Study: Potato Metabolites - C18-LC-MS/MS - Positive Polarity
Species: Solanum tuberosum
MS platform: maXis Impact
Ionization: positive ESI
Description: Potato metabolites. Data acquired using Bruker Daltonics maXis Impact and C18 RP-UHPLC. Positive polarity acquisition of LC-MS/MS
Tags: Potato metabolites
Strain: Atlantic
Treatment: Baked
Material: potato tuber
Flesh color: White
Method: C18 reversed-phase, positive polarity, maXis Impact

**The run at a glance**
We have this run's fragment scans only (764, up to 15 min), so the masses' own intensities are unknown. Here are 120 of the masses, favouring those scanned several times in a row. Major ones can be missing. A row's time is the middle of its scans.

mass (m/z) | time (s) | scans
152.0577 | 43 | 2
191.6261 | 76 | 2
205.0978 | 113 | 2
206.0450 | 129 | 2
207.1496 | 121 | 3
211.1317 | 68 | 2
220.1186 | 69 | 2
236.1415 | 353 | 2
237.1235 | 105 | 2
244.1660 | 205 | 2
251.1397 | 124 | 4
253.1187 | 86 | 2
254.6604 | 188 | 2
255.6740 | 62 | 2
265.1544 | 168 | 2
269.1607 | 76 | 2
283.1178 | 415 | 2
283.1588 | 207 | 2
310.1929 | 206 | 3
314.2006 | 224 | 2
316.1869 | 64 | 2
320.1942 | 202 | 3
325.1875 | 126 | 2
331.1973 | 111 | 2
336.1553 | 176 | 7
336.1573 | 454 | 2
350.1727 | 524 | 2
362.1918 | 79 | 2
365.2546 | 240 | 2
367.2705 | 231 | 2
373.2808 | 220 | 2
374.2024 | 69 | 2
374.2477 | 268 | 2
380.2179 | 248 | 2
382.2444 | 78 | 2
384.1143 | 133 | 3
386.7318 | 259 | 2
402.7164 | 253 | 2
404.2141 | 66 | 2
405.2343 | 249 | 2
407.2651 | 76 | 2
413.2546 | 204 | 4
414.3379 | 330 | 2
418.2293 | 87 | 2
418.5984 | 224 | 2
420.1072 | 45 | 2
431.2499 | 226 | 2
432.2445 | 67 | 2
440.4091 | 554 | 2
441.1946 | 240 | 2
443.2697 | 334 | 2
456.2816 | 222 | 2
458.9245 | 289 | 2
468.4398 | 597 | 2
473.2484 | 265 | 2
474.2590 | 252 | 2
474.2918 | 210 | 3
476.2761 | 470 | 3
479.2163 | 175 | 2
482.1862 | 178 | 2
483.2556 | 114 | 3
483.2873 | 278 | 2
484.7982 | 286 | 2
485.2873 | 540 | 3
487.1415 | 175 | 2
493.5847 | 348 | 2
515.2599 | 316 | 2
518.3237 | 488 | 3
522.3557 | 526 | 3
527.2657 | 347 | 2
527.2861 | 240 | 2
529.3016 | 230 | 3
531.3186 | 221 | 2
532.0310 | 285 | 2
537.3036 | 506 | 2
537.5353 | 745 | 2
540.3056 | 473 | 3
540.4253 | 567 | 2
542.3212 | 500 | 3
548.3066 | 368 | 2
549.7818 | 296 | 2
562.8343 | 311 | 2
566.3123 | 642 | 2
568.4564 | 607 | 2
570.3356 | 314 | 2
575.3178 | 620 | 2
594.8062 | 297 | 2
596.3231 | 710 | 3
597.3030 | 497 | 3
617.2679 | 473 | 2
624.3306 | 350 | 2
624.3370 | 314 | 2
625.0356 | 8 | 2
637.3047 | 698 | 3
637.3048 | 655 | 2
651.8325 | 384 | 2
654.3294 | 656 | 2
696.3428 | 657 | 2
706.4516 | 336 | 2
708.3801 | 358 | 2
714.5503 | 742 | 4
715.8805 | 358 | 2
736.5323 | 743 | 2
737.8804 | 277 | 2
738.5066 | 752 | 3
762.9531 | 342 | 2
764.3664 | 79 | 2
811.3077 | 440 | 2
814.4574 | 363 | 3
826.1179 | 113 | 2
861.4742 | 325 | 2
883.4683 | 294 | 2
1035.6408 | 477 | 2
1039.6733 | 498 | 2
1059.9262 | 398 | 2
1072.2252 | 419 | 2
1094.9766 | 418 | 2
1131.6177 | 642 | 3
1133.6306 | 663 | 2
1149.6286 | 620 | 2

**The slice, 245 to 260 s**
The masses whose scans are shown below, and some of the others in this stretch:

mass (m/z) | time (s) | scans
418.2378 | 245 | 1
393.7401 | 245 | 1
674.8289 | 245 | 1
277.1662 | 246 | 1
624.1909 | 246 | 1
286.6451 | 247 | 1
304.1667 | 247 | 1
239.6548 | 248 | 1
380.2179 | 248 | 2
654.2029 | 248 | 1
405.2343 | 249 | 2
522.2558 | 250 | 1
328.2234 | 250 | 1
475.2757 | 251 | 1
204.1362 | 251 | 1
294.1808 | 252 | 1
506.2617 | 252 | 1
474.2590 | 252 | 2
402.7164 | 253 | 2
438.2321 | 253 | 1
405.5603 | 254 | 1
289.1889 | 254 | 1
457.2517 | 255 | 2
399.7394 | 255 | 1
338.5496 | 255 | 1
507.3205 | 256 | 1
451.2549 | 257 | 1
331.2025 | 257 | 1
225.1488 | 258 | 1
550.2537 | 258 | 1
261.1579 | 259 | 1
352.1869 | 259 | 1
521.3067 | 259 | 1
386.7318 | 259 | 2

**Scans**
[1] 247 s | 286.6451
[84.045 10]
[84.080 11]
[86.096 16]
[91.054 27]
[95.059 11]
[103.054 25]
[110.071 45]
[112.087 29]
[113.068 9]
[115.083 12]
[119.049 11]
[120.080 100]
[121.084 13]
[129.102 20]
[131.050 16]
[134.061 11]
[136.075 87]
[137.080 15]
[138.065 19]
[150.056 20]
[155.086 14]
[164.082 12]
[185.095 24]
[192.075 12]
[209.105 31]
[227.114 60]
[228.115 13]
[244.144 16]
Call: Low-mass fragments fit 86.096 C5H12N+, 84.080 C5H10N+, 84.045 C4H6NO+. Possible markers: 86.096 (leucine or isoleucine immonium).

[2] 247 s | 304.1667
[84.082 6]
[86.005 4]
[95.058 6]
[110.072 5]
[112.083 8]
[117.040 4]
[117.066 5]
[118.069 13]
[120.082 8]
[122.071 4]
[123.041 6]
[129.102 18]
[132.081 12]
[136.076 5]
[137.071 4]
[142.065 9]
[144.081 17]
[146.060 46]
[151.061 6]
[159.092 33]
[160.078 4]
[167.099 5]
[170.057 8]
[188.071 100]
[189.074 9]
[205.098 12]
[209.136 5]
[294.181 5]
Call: Tentatively Val-trp, CC(C)C(N)C(=O)NC(Cc1c[nH]c2ccccc12)C(=O)O or a related isomer (C16H21N3O3, [M+H]+). Confidence 0.59.
Assigned peaks: 84.082 C5H10N+ | 110.072 C5H8N3+ (C11H14O3 lost) | 117.066 C4H9N2O2+ (C12H13NO lost) | 122.071 C6H8N3+ (C10H14O3 lost) | 132.081 C9H10N+ (C7H12N2O3 lost) | 136.076 C8H10NO+ (C8H12N2O2 lost) | 137.071 C7H9N2O+ (C9H13NO2 lost) | 142.065 C10H8N+ (C6H14N2O3 lost) | 144.081 C10H10N+ (C6H12N2O3 lost) | 146.060 C9H8NO+ (C7H14N2O2 lost) | 159.092 C10H11N2+ (C6H11NO3 lost) | 170.057 C6H8N3O3+ (C10H14 lost) | 188.071 C11H10NO2+ (C5H12N2O lost) | 205.098 C11H13N2O2+ (C5H9NO lost)

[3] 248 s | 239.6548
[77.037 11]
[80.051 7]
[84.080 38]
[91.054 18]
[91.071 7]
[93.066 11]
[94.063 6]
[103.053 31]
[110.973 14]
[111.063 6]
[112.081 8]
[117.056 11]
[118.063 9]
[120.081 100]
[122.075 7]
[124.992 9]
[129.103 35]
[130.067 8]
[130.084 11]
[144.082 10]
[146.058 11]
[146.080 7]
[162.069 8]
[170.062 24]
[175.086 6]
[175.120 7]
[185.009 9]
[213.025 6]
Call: No confident match or formula.

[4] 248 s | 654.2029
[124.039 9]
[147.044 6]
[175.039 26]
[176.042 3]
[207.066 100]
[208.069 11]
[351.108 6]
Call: Tentative composition C29H36NO16+. Confidence 0.69.
Assigned peaks: 124.039 C6H6NO2+ | 147.044 C9H7O2+ | 175.039 C10H7O3+ | 207.066 C11H11O4+ | 351.108 C17H19O8+

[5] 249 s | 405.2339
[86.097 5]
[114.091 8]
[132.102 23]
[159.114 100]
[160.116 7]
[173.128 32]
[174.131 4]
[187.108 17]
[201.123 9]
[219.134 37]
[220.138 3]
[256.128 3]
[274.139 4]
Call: Ion C17H33N4O7+, likely [M+H]+ of C17H32N4O7; structure open. Confidence 0.99.
Assigned peaks: 86.097 C5H12N+ | 114.091 C6H12NO+ | 132.102 C6H14NO2+ | 159.114 C7H15N2O2+ | 173.128 C8H17N2O2+ | 187.108 C8H15N2O3+ | 201.123 C9H17N2O3+ | 219.134 C9H19N2O4+ (C8H14N2O3 lost) | 274.139 C11H20N3O5+ (C6H13NO2 lost)
Structure candidates for C17H32N4O7 [M+H]+, most likely first: 0.16 CC(C)CC(NC(=O)C(CO)NC(=O)C(NC(=O)C(N)CO)C(C)C)C(=O)O (in silico) | 0.06 CCC(C)C(NC(=O)C(CO)NC(=O)C(NC(=O)C(N)CO)C(C)C)C(=O)O (in silico) | 0.78 none of these

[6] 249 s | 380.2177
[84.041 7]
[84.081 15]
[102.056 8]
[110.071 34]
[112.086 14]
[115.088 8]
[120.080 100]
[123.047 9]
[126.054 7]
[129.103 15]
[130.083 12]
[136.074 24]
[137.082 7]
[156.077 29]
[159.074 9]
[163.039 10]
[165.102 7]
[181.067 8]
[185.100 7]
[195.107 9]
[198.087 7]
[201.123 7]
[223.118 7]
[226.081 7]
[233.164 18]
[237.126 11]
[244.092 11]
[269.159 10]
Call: Ion C19H30N3O5+, likely [M+H]+ of C19H29N3O5; structure open. A better scan would help confirm this. Confidence 0.93.
Assigned peaks: 84.081 C5H10N+ | 102.056 C4H8NO2+ | 110.071 C5H8N3+ | 112.086 C5H10N3+ | 115.088 C5H11N2O+ | 126.054 C6H8NO2+ | 136.074 C8H10NO+ | 137.082 C5H13O4+ | 156.077 C6H10N3O2+ | 163.039 C9H7O3+ | 165.102 C9H13N2O+ | 198.087 C8H12N3O3+ (C11H18O2 lost) | 201.123 C9H17N2O3+ (C10H13NO2 lost) | 226.081 C9H12N3O4+ (C10H18O lost) | 233.164 C14H21N2O+ (C5H9NO4 lost) | 237.126 C17H17O+ | 244.092 C9H14N3O5+ (C10H16 lost)
Structure candidates for C19H29N3O5 [M+H]+, most likely first: 0.21 Leu-Phe-Thr, CC(C)CC(N)C(=O)NC(Cc1ccccc1)C(=O)NC(C(=O)O)C(C)O | 0.79 none of these

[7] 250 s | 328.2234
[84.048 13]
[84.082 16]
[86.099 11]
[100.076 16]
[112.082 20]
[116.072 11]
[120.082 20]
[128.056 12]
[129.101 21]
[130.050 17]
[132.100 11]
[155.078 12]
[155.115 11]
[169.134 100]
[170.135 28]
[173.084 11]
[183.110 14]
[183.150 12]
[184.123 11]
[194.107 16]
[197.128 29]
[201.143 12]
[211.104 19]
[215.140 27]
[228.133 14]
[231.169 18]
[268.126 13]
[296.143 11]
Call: Tentative composition C16H30N3O4+. Confidence 0.80.
Assigned peaks: 100.076 C5H10NO+ | 130.050 C5H8NO3+ (C11H22N2O lost) | 169.134 C9H17N2O+ (C7H13NO3 lost) | 183.150 C10H19N2O+ (C6H11NO3 lost) | 197.128 C10H17N2O2+ (C6H13NO2 lost) | 215.140 C10H19N2O3+ (C6H11NO lost) | 228.133 C10H18N3O3+ (C6H12O lost) | 231.169 C11H23N2O3+ (C5H7NO lost)
Structure candidates for C16H29N3O4 [M+H]+, most likely first: 0.14 Pro-Val-Ile, CCC(C)C(NC(=O)C(NC(=O)C1CCCN1)C(C)C)C(=O)O | 0.05 C=CCNC(=O)NC(CC(C)C)C(=O)NC(CC(C)C)C(=O)O | 0.81 none of these

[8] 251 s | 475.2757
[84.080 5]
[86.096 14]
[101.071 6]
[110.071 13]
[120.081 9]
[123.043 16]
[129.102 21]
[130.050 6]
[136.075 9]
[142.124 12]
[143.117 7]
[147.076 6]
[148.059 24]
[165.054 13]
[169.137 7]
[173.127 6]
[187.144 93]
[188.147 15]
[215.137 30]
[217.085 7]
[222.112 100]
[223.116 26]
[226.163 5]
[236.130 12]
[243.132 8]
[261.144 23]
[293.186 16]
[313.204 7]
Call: Low-mass fragments fit 142.124 C8H16NO+, 101.071 C4H9N2O+, 86.096 C5H12N+, 84.080 C5H10N+.

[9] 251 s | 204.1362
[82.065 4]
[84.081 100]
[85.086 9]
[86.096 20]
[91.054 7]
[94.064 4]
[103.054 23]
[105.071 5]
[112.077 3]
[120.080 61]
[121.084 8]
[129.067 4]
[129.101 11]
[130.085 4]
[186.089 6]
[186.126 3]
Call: Ion C8H18N3O3+, likely [M+H]+ of C8H17N3O3; structure open. Confidence 0.91.
Assigned peaks: 84.081 C5H10N+ (C3H8N2O3 lost) | 86.096 C5H12N+ (C3H6N2O3 lost) | 91.054 C7H7+

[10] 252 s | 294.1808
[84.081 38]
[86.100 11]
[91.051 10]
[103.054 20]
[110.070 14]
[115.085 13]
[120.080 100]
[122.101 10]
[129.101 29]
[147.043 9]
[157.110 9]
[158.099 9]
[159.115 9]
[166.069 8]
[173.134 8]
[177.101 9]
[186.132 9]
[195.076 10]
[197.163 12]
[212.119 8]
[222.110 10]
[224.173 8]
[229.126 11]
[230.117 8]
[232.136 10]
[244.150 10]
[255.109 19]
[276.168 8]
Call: Tentative composition C15H24N3O3+. Confidence 0.53.
Assigned peaks: 84.081 C5H10N+ | 91.051 C2H7N2O2+ | 103.054 C8H7+ (C7H17N3O3 lost) | 110.070 C5H8N3+ (C10H16O3 lost) | 115.085 C5H11N2O+ (C10H13NO2 lost) | 147.043 C9H7O2+ (C6H17N3O lost) | 177.101 C10H13N2O+ (C5H11NO2 lost) | 195.076 C9H11N2O3+ (C6H13N lost) | 197.163 C11H21N2O+ (C4H3NO2 lost) | 212.119 C13H14N3+ | 230.117 C14H16NO2+ | 276.168 C15H22N3O2+ (H2O lost)
Structure candidates for C15H23N3O3 [M+H]+, most likely first: 0.37 phenylalanyllysine, NCCCCC(NC(=O)C(N)Cc1ccccc1)C(=O)O | 0.63 none of these

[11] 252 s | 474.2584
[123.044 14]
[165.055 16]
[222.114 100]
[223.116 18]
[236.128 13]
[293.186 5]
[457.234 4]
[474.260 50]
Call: [M+H]+ of C25H35N3O6, probably Di-dihydrocaffeoyl spermidine, O=C(CCc1ccc(O)c(O)c1)NCCCCNCCCNC(=O)CCc1ccc(O)c(O)c1. Confidence 0.80. Class: Phenols.
Assigned peaks: 123.044 C7H7O2+ (piece *Cc1ccc(O)c(O)c1) | 165.055 C9H9O3+ (piece *C(=O)CCc1ccc(O)c(O)c1) | 222.114 C12H16NO3+ (piece *CCCNC(=O)CCc1ccc(O)c(O)c1) | 236.128 C13H18NO3+ (piece *CCCCNC(=O)CCc1ccc(O)c(O)c1) | 293.186 C16H25N2O3+ (C9H11NO3 lost) | 474.260 C25H36N3O6+ (precursor)
Structure candidates for C25H35N3O6 [M+H]+, most likely first: 0.80 Di-dihydrocaffeoyl spermidine, O=C(CCc1ccc(O)c(O)c1)NCCCCNCCCNC(=O)CCc1ccc(O)c(O)c1 | 0.06 NCCCCN(CCCNC(=O)CCc1ccc(O)c(O)c1)C(=O)CCc1ccc(O)c(O)c1 | 0.03 NCCCNCCCCN(C(=O)CCc1ccc(O)c(O)c1)C(=O)CCc1ccc(O)c(O)c1 | 0.03 NCCCN(CCCCNC(=O)CCc1ccc(O)c(O)c1)C(=O)CCc1ccc(O)c(O)c1 | 0.08 none of these

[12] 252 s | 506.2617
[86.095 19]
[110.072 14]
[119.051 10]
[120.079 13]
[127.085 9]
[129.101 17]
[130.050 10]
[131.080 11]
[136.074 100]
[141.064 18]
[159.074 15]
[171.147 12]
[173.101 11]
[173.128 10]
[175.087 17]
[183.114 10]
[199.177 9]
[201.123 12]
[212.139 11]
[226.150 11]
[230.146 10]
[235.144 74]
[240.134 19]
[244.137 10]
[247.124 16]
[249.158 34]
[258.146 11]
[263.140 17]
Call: Low-mass fragments fit 131.080 C5H11N2O2+, 130.050 C5H8NO3+, 86.095 C5H12N+. Possible markers: 86.095 (leucine or isoleucine immonium).

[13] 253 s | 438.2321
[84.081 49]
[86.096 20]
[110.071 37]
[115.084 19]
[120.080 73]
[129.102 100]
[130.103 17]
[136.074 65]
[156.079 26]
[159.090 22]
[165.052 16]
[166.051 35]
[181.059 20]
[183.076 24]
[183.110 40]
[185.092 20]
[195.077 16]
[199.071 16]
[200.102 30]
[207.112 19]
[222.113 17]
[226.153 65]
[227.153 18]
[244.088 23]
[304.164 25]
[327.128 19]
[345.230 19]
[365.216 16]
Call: Low-mass fragments fit 86.096 C5H12N+, 84.081 C5H10N+. Possible markers: 86.096 (leucine or isoleucine immonium), 84.081 (lysine or pipecolate immonium).

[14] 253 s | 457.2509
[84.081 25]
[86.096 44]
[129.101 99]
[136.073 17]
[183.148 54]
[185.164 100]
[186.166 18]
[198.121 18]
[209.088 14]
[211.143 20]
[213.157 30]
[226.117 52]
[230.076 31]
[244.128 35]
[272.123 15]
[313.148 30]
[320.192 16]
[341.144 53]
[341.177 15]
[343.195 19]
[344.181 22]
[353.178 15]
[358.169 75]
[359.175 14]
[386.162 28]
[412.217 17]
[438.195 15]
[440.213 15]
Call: Low-mass fragments fit 86.096 C5H12N+, 84.081 C5H10N+. Possible markers: 86.096 (leucine or isoleucine immonium), 84.081 (lysine or pipecolate immonium).

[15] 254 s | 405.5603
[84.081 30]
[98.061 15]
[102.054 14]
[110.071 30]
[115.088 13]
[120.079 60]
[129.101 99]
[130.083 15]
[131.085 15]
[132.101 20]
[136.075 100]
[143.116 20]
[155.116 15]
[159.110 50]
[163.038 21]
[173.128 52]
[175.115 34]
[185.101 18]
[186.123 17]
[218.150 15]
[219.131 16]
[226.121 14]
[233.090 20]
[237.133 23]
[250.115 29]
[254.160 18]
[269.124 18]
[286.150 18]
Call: Low-mass fragments fit 115.088 C5H11N2O+, 102.054 C4H8NO2+, 98.061 C5H8NO+, 84.081 C5H10N+. Possible markers: 84.081 (lysine or pipecolate immonium).

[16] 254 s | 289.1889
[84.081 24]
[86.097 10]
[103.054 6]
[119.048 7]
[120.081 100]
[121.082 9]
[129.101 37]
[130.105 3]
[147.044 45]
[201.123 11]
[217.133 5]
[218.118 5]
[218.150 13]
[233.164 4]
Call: Low-mass fragments fit 86.097 C5H12N+, 84.081 C5H10N+. Possible markers: 84.081 (lysine or pipecolate immonium).

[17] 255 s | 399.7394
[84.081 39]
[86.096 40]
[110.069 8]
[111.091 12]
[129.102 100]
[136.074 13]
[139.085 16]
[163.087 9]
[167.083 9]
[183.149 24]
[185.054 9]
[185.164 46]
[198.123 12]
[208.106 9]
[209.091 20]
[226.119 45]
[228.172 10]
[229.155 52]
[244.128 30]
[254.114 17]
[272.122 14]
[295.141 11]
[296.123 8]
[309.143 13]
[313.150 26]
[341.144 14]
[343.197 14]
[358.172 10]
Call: Low-mass fragments fit 86.096 C5H12N+, 84.081 C5H10N+. Possible markers: 86.096 (leucine or isoleucine immonium), 84.081 (lysine or pipecolate immonium).

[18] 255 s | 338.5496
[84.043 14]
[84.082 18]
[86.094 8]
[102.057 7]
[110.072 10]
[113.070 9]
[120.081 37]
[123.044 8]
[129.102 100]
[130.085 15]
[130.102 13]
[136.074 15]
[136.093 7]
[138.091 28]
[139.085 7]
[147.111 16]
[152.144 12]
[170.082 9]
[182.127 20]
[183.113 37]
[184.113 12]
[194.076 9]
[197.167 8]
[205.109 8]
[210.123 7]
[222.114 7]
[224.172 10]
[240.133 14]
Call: Low-mass fragments fit 84.082 C5H10N+. Possible markers: 84.082 (lysine or pipecolate immonium).

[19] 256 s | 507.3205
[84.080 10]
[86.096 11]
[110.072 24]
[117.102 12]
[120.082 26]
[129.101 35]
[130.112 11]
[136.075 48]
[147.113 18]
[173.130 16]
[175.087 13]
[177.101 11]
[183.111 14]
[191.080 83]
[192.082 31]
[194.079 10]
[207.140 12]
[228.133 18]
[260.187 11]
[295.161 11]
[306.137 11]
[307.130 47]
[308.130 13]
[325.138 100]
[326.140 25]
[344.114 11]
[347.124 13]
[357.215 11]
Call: Low-mass fragments fit 117.102 C5H13N2O+, 86.096 C5H12N+, 84.080 C5H10N+.

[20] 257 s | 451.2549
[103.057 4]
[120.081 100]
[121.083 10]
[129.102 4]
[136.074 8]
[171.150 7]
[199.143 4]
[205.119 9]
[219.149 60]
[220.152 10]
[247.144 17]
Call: Ion formula C22H35N4O6+; adduct and structure open. Confidence 0.99.
Assigned peaks: 171.150 C9H19N2O+ | 199.143 C10H19N2O2+ | 205.119 C8H17N2O4+ | 219.149 C13H19N2O+ | 247.144 C14H19N2O2+

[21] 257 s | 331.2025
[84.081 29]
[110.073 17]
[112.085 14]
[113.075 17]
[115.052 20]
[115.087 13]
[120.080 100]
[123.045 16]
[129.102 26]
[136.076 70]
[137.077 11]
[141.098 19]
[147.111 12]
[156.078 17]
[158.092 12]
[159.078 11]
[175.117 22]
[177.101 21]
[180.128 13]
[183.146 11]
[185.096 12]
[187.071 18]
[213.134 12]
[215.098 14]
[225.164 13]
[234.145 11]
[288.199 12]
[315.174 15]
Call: Low-mass fragments fit 115.087 C5H11N2O+, 84.081 C5H10N+. Possible markers: 84.081 (lysine or pipecolate immonium).

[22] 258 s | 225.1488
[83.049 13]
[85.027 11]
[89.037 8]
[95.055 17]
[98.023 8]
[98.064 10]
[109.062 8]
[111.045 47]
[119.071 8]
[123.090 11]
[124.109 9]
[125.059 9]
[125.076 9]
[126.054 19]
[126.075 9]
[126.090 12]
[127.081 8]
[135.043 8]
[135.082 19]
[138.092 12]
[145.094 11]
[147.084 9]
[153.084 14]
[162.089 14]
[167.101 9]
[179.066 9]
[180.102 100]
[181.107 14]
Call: Tentative composition C13H21O3+. Some main peaks are unassigned, so the spectrum may be mixed.

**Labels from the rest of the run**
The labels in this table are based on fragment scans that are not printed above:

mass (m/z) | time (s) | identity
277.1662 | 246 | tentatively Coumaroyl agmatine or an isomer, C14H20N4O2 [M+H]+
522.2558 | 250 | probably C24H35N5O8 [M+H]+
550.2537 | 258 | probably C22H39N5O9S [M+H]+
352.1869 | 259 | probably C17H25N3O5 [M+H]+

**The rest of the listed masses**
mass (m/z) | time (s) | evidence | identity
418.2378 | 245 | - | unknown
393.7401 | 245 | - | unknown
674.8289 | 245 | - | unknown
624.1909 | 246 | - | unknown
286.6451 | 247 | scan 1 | unknown
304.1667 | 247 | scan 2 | tentatively Val-trp or an isomer, C16H21N3O3 [M+H]+
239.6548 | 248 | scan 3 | unknown
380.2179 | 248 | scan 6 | probably C19H29N3O5 [M+H]+
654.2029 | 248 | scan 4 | tentatively C29H36NO16+
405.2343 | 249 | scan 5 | probably C17H32N4O7 [M+H]+
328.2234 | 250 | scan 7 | tentatively C16H30N3O4+
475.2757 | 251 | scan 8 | unknown
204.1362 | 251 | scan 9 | probably C8H17N3O3 [M+H]+
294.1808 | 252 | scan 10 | tentatively C15H24N3O3+
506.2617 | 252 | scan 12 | unknown
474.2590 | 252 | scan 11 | likely Di-dihydrocaffeoyl spermidine, C25H35N3O6 [M+H]+
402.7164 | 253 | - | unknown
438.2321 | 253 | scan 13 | unknown
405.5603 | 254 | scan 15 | unknown
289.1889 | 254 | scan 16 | unknown
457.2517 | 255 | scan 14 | unknown
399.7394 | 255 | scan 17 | unknown
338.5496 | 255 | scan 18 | unknown
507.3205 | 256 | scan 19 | unknown
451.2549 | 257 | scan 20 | C22H35N4O6+
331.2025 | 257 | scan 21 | unknown
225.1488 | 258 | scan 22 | tentatively C13H21O3+ (the spectrum may be mixed)
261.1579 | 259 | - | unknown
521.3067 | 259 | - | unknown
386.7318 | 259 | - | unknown